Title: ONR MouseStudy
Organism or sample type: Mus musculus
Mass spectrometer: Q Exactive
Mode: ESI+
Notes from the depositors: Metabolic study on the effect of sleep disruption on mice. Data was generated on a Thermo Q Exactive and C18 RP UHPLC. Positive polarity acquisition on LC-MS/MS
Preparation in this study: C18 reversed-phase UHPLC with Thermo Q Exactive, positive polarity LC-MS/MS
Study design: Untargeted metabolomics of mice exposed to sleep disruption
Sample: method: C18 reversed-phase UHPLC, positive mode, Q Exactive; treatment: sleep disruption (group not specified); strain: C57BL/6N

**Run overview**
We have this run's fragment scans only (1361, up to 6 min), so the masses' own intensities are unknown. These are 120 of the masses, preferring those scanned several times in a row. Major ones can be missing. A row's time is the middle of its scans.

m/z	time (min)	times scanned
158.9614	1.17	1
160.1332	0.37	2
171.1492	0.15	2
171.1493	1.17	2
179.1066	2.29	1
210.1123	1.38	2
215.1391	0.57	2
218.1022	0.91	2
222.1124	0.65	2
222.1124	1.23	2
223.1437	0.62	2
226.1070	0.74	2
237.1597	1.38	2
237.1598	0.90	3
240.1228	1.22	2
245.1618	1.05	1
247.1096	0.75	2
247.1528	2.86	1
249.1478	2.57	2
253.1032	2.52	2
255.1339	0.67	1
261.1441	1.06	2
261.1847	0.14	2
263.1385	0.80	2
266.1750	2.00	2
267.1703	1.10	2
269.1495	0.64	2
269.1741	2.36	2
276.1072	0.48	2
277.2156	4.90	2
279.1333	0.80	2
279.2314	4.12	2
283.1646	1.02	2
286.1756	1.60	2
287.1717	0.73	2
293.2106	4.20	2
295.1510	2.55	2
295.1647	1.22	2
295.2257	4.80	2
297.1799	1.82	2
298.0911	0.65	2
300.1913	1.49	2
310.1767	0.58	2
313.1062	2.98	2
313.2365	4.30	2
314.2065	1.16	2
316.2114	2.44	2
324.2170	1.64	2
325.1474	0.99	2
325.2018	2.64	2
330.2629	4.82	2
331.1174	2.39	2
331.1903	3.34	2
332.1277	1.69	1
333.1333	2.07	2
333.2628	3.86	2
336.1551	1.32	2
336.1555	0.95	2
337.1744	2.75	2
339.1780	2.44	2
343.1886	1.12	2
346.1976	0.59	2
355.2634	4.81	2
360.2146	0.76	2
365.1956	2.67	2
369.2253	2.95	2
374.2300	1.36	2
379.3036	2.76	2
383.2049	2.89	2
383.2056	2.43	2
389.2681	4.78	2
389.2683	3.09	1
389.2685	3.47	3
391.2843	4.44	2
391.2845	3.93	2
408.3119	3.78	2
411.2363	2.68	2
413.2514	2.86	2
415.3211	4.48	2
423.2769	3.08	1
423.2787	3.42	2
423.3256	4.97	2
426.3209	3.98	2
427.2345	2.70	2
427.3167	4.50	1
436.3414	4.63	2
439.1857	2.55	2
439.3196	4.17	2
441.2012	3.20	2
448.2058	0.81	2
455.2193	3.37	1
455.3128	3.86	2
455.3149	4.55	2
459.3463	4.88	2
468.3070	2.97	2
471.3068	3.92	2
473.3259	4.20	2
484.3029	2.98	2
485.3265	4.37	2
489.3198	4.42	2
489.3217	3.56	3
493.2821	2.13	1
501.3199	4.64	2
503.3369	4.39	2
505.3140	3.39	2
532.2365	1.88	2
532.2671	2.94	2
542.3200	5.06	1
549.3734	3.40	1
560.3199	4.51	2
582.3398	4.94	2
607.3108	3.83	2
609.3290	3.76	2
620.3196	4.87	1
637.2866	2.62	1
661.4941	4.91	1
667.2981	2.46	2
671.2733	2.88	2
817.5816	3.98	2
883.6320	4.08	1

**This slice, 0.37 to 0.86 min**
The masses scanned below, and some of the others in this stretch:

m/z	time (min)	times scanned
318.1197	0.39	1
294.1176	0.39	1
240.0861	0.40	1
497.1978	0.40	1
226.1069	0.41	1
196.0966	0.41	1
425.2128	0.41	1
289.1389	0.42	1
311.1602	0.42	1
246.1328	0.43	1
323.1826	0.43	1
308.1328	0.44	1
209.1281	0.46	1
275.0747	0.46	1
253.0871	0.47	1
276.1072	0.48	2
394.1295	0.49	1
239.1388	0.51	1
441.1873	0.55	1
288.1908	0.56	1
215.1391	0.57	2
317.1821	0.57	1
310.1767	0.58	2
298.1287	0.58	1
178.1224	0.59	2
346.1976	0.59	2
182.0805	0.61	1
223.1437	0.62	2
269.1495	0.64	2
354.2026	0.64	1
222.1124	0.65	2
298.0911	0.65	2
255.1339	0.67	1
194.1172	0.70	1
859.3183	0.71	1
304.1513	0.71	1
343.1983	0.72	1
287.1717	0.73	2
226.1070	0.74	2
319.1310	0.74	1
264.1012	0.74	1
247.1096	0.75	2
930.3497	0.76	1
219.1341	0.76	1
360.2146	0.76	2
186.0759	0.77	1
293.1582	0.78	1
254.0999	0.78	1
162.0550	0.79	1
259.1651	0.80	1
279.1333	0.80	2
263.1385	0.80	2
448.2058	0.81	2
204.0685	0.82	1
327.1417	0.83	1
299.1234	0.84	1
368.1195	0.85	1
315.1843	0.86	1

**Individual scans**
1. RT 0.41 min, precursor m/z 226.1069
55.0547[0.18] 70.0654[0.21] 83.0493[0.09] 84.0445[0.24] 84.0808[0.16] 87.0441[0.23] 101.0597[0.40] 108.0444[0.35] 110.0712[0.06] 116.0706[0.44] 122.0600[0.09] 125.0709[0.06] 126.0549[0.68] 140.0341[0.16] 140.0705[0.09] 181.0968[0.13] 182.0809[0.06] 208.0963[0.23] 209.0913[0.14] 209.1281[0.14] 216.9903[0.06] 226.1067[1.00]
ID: Likely formula C11H15NO4 ([M+H]+, ion C11H16NO4+).
Annotated peaks:
- 55.0547 = C4H7+
- 70.0654 = C4H8N+
- 83.0493 = C5H7O+
- 84.0445 = C4H6NO+
- 84.0808 = C5H10N+
- 87.0441 = C4H7O2+
- 101.0597 = C5H9O2+
- 108.0444 = C6H6NO+
- 116.0706 = C5H10NO2+
- 122.0600 = C7H8NO+
- 126.0549 = C6H8NO2+
- 140.0341 = C6H6NO3+ loss of C5H10O
- 140.0705 = C7H10NO2+ loss of C4H6O2
- 182.0809 = C9H12NO3+ loss of C2H4O
- 208.0963 = C11H14NO3+ loss of H2O
- 226.1067 = precursor

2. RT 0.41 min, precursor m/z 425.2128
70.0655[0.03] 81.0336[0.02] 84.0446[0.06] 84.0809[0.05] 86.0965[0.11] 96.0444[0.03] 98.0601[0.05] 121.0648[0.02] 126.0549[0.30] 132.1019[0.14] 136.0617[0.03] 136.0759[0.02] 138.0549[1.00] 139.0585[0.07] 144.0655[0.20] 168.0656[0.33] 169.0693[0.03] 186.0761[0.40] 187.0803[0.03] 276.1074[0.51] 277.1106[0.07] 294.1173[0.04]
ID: Small ions: 144.0655 C6H10NO3+, 98.0601 C5H8NO+, 86.0965 C5H12N+, 84.0809 C5H10N+, 84.0446 C4H6NO+.

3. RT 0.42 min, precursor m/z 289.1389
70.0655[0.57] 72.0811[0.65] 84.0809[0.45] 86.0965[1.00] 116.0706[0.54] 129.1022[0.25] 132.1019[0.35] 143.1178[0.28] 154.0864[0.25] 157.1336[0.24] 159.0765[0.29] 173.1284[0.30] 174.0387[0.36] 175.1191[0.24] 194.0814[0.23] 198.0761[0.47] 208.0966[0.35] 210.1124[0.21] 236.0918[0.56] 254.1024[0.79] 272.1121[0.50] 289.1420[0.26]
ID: Ion formula probably C12H21N2O6+. This scan alone may not settle the call.
Annotated peaks:
- 70.0655 = C4H8N+
- 72.0811 = C4H10N+
- 84.0809 = C5H10N+
- 86.0965 = C5H12N+
- 116.0706 = C5H10NO2+
- 129.1022 = C6H13N2O+
- 132.1019 = C6H14NO2+
- 143.1178 = C7H15N2O+
- 154.0864 = C8H12NO2+
- 157.1336 = C8H17N2O+
- 159.0765 = C6H11N2O3+
- 173.1284 = C8H17N2O2+
- 194.0814 = C10H12NO3+
- 198.0761 = C9H12NO4+ loss of C3H9NO2
- 208.0966 = C11H14NO3+
- 210.1124 = C11H16NO3+ loss of CH5NO3
- 236.0918 = C12H14NO4+ loss of 2 H2O + NH3
- 254.1024 = C12H16NO5+ loss of H2O + NH3
- 272.1121 = C12H18NO6+ loss of NH3
- 289.1420 = precursor

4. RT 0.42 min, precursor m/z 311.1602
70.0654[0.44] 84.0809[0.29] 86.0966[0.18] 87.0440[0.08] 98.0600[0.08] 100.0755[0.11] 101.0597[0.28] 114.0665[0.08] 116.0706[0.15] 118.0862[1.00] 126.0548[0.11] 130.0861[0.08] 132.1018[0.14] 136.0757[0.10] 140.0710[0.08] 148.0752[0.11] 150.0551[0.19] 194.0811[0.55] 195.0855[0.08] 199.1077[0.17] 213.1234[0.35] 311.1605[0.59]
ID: Ion formula probably C15H23N2O5+. This ion alone may not settle the call.
Annotated peaks:
- 70.0654 = C4H8N+
- 84.0809 = C5H10N+
- 86.0966 = C5H12N+
- 87.0440 = C4H7O2+
- 98.0600 = C5H8NO+
- 100.0755 = C5H10NO+
- 101.0597 = C5H9O2+
- 116.0706 = C5H10NO2+
- 118.0862 = C5H12NO2+
- 126.0548 = C6H8NO2+
- 130.0861 = C6H12NO2+
- 132.1018 = C6H14NO2+
- 136.0757 = C8H10NO+
- 140.0710 = C7H10NO2+
- 148.0752 = C9H10NO+
- 150.0551 = C8H8NO2+
- 194.0811 = C10H12NO3+
- 199.1077 = C9H15N2O3+
- 213.1234 = C10H17N2O3+ loss of C5H6O2
- 311.1605 = precursor

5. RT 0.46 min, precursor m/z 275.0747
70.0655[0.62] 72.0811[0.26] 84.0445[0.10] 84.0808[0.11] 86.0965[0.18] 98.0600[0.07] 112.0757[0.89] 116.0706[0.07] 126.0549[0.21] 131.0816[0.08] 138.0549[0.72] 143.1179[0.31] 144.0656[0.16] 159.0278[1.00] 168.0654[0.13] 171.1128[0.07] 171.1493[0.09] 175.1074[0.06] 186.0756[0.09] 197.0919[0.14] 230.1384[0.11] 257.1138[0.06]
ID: Likely formula C10H12N4O4 ([M+Na]+, ion C10H12N4NaO4+).
Annotated peaks:
- 70.0655 = C4H8N+
- 72.0811 = C4H10N+
- 84.0445 = C4H6NO+
- 84.0808 = C5H10N+
- 98.0600 = C5H8NO+
- 112.0757 = C6H10NO+
- 116.0706 = C5H10NO2+
- 126.0549 = C6H8NO2+
- 138.0549 = C7H8NO2+
- 144.0656 = C6H10NO3+
- 159.0278 = C5H4N4NaO+
- 168.0654 = C8H10NO3+
- 186.0756 = C8H12NO4+ loss of C2N3Na
Candidates for C10H12N4O4 [M+Na]+, with the chance of each:
- Deoxyinosine, O=c1[nH]cnc2c1ncn2C1CC(O)C(CO)O1: 0.28
- none of these: 0.72

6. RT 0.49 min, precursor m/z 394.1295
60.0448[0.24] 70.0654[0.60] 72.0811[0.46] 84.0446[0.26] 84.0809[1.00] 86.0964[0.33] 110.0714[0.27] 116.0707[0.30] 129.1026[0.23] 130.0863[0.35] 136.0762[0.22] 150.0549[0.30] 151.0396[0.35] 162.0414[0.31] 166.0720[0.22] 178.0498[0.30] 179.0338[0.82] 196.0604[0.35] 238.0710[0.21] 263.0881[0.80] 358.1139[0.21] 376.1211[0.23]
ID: Small ions: 136.0762 C8H10NO+, 130.0863 C6H12NO2+, 129.1026 C6H13N2O+, 116.0707 C5H10NO2+, 86.0964 C5H12N+, 84.0809 C5H10N+, 84.0446 C4H6NO+, 72.0811 C4H10N+, 70.0654 C4H8N+, 60.0448 C2H6NO+. Possible markers: 136.0762 (tyrosine immonium), 86.0964 (leucine or isoleucine immonium), 84.0809 (lysine or pipecolate immonium).

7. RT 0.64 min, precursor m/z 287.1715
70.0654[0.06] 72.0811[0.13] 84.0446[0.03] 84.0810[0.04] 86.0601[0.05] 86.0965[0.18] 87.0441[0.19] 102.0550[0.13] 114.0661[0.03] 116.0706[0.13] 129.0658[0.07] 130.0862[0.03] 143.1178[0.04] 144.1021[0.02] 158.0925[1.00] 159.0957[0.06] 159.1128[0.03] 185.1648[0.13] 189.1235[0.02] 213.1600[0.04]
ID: Ion formula probably C12H23N4O4+. This ion alone may not settle the call.
Annotated peaks:
- 70.0654 = C4H8N+
- 72.0811 = C4H10N+
- 84.0810 = C5H10N+
- 86.0601 = C4H8NO+
- 86.0965 = C5H12N+
- 87.0441 = C4H7O2+
- 102.0550 = C4H8NO2+
- 116.0706 = C5H10NO2+
- 129.0658 = C5H9N2O2+
- 143.1178 = C7H15N2O+
- 158.0925 = C6H12N3O2+
- 185.1648 = C10H21N2O+

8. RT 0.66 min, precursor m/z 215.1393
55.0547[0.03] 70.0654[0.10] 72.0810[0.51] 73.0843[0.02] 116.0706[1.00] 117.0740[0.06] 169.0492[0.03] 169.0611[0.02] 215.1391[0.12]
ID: Putatively Valylproline (C10H18N2O3, [M+H]+): CC(C)C(N)C(=O)N1CCCC1C(=O)O Isomers are not excluded.
Annotated peaks:
- 55.0547 = C4H7+
- 70.0654 = C4H8N+ pyrrolinium (proline/pyrrolidine immonium)
- 72.0810 = C4H10N+ valine immonium
- 116.0706 = C5H10NO2+ from *N1CCCC1C(=O)O
- 215.1391 = precursor

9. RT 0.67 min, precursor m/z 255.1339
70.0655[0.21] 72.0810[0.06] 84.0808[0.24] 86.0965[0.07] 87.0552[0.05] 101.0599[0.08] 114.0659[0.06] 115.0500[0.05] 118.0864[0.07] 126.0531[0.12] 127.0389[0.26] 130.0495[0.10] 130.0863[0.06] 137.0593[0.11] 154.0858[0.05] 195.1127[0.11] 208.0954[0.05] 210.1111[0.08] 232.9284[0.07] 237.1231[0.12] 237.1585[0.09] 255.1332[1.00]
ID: Ion formula C12H19N2O4+; adduct and structure open. This ion alone may not settle the call.
Annotated peaks:
- 70.0655 = C4H8N+
- 72.0810 = C4H10N+
- 84.0808 = C5H10N+
- 86.0965 = C5H12N+
- 87.0552 = C3H7N2O+
- 101.0599 = C5H9O2+
- 115.0500 = C4H7N2O2+
- 118.0864 = C5H12NO2+
- 127.0389 = C6H7O3+
- 130.0495 = C5H8NO3+
- 130.0863 = C6H12NO2+
- 137.0593 = C8H9O2+
- 154.0858 = C8H12NO2+
- 195.1127 = C10H15N2O2+ loss of C2H4O2
- 237.1231 = C12H17N2O3+ loss of H2O
- 255.1332 = precursor

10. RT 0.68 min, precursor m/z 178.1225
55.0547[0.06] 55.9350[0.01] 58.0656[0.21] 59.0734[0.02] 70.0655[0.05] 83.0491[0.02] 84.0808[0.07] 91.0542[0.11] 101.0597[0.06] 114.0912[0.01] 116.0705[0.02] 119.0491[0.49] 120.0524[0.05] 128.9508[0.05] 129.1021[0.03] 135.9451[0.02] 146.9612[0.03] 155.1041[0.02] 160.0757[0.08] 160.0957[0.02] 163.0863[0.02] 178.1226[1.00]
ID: Ion formula C11H16NO+; adduct and structure open.
Annotated peaks:
- 55.0547 = C4H7+
- 58.0656 = C3H8N+
- 70.0655 = C4H8N+
- 84.0808 = C5H10N+ loss of C6H6O
- 91.0542 = C7H7+ loss of C4H9NO
- 119.0491 = C8H7O+ loss of C3H9N
- 178.1226 = precursor
Candidates for C11H16NO [M]+, with the chance of each:
- (2-formylphenyl)methyl-trimethylazanium, C[N+](C)(C)Cc1ccccc1C=O: 0.40
- trimethyl(phenacyl)azanium, C[N+](C)(C)CC(=O)c1ccccc1: 0.23
- none of these: 0.37

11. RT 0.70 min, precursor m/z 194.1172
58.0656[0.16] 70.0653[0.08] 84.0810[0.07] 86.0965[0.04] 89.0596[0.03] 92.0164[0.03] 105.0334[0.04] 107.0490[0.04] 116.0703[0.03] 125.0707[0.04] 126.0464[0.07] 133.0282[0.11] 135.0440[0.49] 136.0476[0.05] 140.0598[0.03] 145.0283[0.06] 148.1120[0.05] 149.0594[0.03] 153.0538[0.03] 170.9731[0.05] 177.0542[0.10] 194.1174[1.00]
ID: Likely formula C11H15NO2 ([M+H]+, ion C11H16NO2+).
Annotated peaks:
- 58.0656 = C3H8N+
- 70.0653 = C4H8N+
- 84.0810 = C5H10N+
- 86.0965 = C5H12N+
- 105.0334 = C7H5O+ loss of C4H11NO
- 107.0490 = C7H7O+ loss of C4H9NO
- 116.0703 = C5H10NO2+ loss of C6H6
- 126.0464 = C10H6+•
- 135.0440 = C8H7O2+ loss of C3H9N
- 148.1120 = C10H14N+ loss of CH2O2
- 149.0594 = C9H9O2+ loss of C2H7N
- 194.1174 = precursor

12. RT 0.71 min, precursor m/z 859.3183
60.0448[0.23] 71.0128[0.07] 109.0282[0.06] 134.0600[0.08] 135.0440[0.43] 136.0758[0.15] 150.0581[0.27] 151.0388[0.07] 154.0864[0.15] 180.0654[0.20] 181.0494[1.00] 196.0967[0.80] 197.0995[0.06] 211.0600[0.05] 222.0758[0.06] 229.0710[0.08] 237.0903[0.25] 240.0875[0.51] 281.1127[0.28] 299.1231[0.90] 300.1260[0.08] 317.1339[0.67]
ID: Small ions: 154.0864 C8H12NO2+, 136.0758 C8H10NO+, 71.0128 C3H3O2+, 60.0448 C2H6NO+. Possible markers: 136.0758 (tyrosine immonium).

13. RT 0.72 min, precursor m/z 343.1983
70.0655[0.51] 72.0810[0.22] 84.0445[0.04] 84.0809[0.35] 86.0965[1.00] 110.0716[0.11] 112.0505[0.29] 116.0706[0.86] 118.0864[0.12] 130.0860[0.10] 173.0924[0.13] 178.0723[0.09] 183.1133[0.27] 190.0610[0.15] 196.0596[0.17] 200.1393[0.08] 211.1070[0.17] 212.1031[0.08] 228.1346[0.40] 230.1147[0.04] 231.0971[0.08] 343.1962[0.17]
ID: [M+H]+ of C15H26N4O5; a weak lead is Leu-Asn-Pro, CC(C)CC(N)C(=O)NC(CC(N)=O)C(=O)N1CCCC1C(=O)O or something close to it.
Annotated peaks:
- 70.0655 = C4H8N+
- 72.0810 = C4H10N+
- 84.0445 = C4H6NO+
- 84.0809 = C5H10N+
- 86.0965 = C5H12N+
- 110.0716 = C5H8N3+
- 112.0505 = C4H6N3O+
- 116.0706 = C5H10NO2+
- 118.0864 = C5H12NO2+
- 130.0860 = C6H12NO2+
- 173.0924 = C7H13N2O3+
- 183.1133 = C9H15N2O2+
- 196.0596 = C9H10NO4+
- 200.1393 = C9H18N3O2+
- 211.1070 = C10H15N2O3+
- 212.1031 = C9H14N3O3+
- 228.1346 = C10H18N3O3+
- 231.0971 = C9H15N2O5+
- 343.1962 = precursor
Candidates for C15H26N4O5 [M+H]+, with the chance of each:
- Leu-Asn-Pro, CC(C)CC(N)C(=O)NC(CC(N)=O)C(=O)N1CCCC1C(=O)O: 0.38
- Ile-Asn-Pro, CCC(C)C(N)C(=O)NC(CC(N)=O)C(=O)N1CCCC1C(=O)O: 0.07
- none of these: 0.55

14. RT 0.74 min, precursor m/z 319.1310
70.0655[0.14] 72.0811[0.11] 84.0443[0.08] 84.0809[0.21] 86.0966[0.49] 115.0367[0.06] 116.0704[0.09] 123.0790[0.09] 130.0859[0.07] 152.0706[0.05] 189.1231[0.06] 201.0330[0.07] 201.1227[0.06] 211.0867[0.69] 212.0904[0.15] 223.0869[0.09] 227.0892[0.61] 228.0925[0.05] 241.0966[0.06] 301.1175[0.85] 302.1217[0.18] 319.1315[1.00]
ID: Small ions: 152.0706 C8H10NO2+, 116.0704 C5H10NO2+, 86.0966 C5H12N+, 84.0809 C5H10N+, 84.0443 C4H6NO+, 72.0811 C4H10N+, 70.0655 C4H8N+. Possible markers: 86.0966 (leucine or isoleucine immonium), 84.0809 (lysine or pipecolate immonium), 70.0655 (proline immonium).

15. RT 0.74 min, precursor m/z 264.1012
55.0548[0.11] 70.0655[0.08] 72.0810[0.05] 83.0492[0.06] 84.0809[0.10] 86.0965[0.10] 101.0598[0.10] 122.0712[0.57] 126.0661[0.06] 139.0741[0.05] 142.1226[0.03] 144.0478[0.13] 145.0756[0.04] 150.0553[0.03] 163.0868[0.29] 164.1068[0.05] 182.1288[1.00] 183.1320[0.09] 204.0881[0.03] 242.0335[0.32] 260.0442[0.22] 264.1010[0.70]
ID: Small ions: 126.0661 C5H8N3O+, 122.0712 C6H8N3+, 101.0598 C5H9O2+, 86.0965 C5H12N+, 84.0809 C5H10N+, 83.0492 C5H7O+, 70.0655 C4H8N+, 55.0548 C4H7+.

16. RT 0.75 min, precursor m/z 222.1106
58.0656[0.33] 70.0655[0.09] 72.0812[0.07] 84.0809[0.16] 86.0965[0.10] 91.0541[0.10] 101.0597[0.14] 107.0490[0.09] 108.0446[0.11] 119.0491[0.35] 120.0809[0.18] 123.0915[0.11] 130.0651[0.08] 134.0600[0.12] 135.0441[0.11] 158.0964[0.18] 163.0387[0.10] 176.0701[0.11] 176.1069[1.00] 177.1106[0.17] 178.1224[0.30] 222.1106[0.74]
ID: Losses from the precursor: C2H6O to 176.0701. Small ions: 158.0964 C11H12N+, 130.0651 C9H8N+, 120.0809 C8H10N+, 91.0541 C7H7+, 86.0965 C5H12N+, 84.0809 C5H10N+, 72.0812 C4H10N+, 70.0655 C4H8N+, 58.0656 C3H8N+. Possible markers: 120.0809 (phenylalanine immonium), 84.0809 (lysine or pipecolate immonium).

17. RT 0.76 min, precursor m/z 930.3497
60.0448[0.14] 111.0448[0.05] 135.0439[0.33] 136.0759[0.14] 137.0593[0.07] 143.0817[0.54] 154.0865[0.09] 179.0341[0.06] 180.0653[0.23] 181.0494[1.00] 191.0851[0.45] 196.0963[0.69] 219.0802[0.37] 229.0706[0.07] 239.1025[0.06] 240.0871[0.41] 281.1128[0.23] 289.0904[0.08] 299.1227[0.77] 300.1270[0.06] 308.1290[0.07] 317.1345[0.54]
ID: Small ions: 154.0865 C8H12NO2+, 143.0817 C6H11N2O2+, 136.0759 C8H10NO+, 111.0448 C6H7O2+, 60.0448 C2H6NO+.

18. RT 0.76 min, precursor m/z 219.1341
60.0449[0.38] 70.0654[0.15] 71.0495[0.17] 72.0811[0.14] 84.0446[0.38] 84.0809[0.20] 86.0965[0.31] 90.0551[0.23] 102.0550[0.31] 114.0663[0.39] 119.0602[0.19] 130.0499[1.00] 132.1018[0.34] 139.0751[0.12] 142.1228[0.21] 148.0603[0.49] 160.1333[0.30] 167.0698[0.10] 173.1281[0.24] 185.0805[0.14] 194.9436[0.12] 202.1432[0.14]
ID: Ion formula C9H19N2O4+; adduct and structure open. Possibly formed in the source.
Annotated peaks:
- 60.0449 = C2H6NO+
- 70.0654 = C4H8N+
- 71.0495 = C4H7O+
- 72.0811 = C4H10N+
- 84.0446 = C4H6NO+
- 84.0809 = C5H10N+
- 86.0965 = C5H12N+
- 90.0551 = C3H8NO2+
- 102.0550 = C4H8NO2+
- 119.0602 = C7H7N2+
- 130.0499 = C5H8NO3+ loss of C4H11NO
- 132.1018 = C6H14NO2+ loss of C3H5NO2
- 139.0751 = C8H11O2+
- 142.1228 = C8H16NO+ loss of CH3NO3
- 148.0603 = C5H10NO4+ loss of C4H9N
- 160.1333 = C8H18NO2+ loss of CHNO2
- 173.1281 = C8H17N2O2+ loss of CH2O2

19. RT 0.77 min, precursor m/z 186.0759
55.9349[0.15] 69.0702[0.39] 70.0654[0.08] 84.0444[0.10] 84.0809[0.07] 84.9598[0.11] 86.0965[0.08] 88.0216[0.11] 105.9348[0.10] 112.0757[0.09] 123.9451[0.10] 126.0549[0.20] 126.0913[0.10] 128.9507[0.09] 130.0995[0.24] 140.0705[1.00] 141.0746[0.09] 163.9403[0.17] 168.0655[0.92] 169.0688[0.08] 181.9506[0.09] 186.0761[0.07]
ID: Likely formula C8H11NO4 ([M+H]+, ion C8H12NO4+).
Annotated peaks:
- 69.0702 = C5H9+
- 70.0654 = C4H8N+
- 84.0444 = C4H6NO+
- 84.0809 = C5H10N+
- 86.0965 = C5H12N+ loss of C3O4
- 112.0757 = C6H10NO+ loss of C2H2O3
- 126.0549 = C6H8NO2+ loss of C2H4O2
- 140.0705 = C7H10NO2+ loss of CH2O2
- 168.0655 = C8H10NO3+ loss of H2O
- 186.0761 = precursor

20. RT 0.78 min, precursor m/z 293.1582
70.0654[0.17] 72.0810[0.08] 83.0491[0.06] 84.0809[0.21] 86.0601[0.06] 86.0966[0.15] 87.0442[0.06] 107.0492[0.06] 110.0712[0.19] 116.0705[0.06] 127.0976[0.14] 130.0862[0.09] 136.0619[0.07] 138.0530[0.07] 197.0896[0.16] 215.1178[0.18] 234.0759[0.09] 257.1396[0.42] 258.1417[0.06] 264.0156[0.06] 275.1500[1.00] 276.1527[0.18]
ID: Small ions: 127.0976 C5H11N4+, 116.0705 C5H10NO2+, 110.0712 C5H8N3+, 107.0492 C7H7O+, 87.0442 C4H7O2+, 86.0966 C5H12N+, 86.0601 C4H8NO+, 84.0809 C5H10N+, 72.0810 C4H10N+, 70.0654 C4H8N+. Possible markers: 110.0712 (histidine immonium), 86.0966 (leucine or isoleucine immonium), 84.0809 (lysine or pipecolate immonium).

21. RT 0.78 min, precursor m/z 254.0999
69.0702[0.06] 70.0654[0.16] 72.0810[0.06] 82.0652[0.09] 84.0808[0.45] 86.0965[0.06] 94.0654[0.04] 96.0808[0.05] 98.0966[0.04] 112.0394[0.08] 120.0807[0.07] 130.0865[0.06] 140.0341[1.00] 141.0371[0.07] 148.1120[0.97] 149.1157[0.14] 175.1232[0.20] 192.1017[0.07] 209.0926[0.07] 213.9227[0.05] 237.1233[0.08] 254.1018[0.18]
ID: Likely formula C10H17NO5 ([M+Na]+, ion C10H17NNaO5+). This ion alone may not settle the call.
Annotated peaks:
- 69.0702 = C5H9+
- 70.0654 = C4H8N+
- 72.0810 = C4H10N+
- 82.0652 = C5H8N+
- 84.0808 = C5H10N+
- 86.0965 = C5H12N+
- 94.0654 = C6H8N+
- 96.0808 = C6H10N+
- 98.0966 = C6H12N+
- 112.0394 = C5H6NO2+
- 120.0807 = C8H10N+
- 130.0865 = C6H12NO2+
- 140.0341 = C6H6NO3+
- 254.1018 = precursor

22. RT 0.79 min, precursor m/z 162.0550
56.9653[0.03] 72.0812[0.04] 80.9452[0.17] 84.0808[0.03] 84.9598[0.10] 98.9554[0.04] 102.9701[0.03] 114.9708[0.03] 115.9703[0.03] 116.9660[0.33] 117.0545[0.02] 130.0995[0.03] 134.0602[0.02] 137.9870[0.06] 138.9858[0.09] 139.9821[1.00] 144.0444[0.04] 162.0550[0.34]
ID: Ion formula probably C9H8NO2+. Possibly formed in the source. Some main peaks are unassigned, so the spectrum may be mixed.

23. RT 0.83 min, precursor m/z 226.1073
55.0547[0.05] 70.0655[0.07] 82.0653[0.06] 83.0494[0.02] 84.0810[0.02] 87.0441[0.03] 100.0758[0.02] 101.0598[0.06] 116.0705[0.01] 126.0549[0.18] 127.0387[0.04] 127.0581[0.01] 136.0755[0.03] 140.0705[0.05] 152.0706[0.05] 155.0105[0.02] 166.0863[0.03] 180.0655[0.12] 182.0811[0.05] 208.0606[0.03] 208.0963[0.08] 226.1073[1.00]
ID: Likely formula C11H15NO4 ([M+H]+, ion C11H16NO4+).
Annotated peaks:
- 55.0547 = C4H7+
- 70.0655 = C4H8N+
- 82.0653 = C5H8N+
- 83.0494 = C5H7O+
- 84.0810 = C5H10N+
- 87.0441 = C4H7O2+
- 100.0758 = C5H10NO+
- 101.0598 = C5H9O2+
- 116.0705 = C5H10NO2+
- 126.0549 = C6H8NO2+
- 127.0387 = C6H7O3+ loss of C5H9NO
- 136.0755 = C8H10NO+ loss of C3H6O3
- 140.0705 = C7H10NO2+ loss of C4H6O2
- 152.0706 = C8H10NO2+ loss of C3H6O2
- 166.0863 = C9H12NO2+ loss of C2H4O2
- 180.0655 = C9H10NO3+ loss of C2H6O
- 182.0811 = C9H12NO3+ loss of C2H4O
- 208.0963 = C11H14NO3+ loss of H2O
- 226.1073 = precursor
Candidates for C11H15NO4 [M+H]+, with the chance of each:
- 5-(3-hydroxy-2-methyl-4-oxo-1-pyridinyl)pentanoic acid, Cc1c(O)c(=O)ccn1CCCCC(=O)O: 0.04
- Cc1cc(O)cc(=O)n1CCCCC(=O)O (in silico): 0.04
- 4-(3,4-dimethyl-2,5-dioxopyrrol-1-yl)pentanoic acid, CC1=C(C)C(=O)N(C(C)CCC(=O)O)C1=O: 0.03
- none of these: 0.89

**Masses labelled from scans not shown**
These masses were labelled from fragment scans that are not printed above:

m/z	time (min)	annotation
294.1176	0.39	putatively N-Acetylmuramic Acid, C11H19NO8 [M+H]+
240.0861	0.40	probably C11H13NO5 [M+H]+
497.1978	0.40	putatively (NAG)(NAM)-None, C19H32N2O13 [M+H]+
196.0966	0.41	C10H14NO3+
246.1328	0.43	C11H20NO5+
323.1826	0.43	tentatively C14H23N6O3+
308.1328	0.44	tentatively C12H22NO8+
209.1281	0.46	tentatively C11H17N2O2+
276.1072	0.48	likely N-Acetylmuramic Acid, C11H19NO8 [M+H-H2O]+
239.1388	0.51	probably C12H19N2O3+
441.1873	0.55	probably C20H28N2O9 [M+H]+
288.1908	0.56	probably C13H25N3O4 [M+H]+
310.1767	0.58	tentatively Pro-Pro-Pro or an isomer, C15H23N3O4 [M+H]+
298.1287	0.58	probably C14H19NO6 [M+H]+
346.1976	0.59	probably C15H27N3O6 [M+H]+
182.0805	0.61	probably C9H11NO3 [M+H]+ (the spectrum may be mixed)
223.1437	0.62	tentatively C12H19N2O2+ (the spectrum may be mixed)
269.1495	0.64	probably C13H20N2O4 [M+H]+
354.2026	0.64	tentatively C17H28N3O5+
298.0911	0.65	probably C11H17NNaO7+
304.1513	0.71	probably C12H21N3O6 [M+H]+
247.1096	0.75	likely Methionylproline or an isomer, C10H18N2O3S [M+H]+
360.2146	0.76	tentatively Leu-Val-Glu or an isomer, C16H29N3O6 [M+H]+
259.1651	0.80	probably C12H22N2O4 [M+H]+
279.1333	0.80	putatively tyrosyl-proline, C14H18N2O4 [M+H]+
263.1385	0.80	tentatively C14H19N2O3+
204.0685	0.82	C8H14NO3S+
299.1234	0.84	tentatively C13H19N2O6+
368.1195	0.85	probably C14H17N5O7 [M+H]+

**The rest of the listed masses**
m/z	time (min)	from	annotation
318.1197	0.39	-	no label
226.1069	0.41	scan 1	probably C11H15NO4 [M+H]+
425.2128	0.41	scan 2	no label
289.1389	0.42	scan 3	tentatively C12H21N2O6+
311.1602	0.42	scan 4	tentatively C15H23N2O5+
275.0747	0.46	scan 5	probably C10H12N4O4 [M+Na]+
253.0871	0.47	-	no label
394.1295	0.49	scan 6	no label
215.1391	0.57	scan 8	putatively Valylproline, C10H18N2O3 [M+H]+
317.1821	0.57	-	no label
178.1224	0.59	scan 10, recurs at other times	C11H16NO+ (perhaps background, or a peak's tail)
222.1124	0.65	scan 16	no label
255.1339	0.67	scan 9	probably C12H19N2O4+
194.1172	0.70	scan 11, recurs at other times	probably C11H15NO2 [M+H]+ (perhaps background, or a peak's tail)
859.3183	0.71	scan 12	no label
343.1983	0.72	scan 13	tentatively Leu-Asn-Pro or an isomer, C15H26N4O5 [M+H]+
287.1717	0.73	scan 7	tentatively C12H23N4O4+
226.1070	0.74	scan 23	probably C11H15NO4 [M+H]+
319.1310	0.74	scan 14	no label
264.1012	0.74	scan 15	no label
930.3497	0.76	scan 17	no label
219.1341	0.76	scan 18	C9H19N2O4+
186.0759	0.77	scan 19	probably C8H11NO4 [M+H]+
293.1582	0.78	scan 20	no label
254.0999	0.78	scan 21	probably C10H17NO5 [M+Na]+
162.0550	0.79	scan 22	tentatively C9H8NO2+ (the spectrum may be mixed)
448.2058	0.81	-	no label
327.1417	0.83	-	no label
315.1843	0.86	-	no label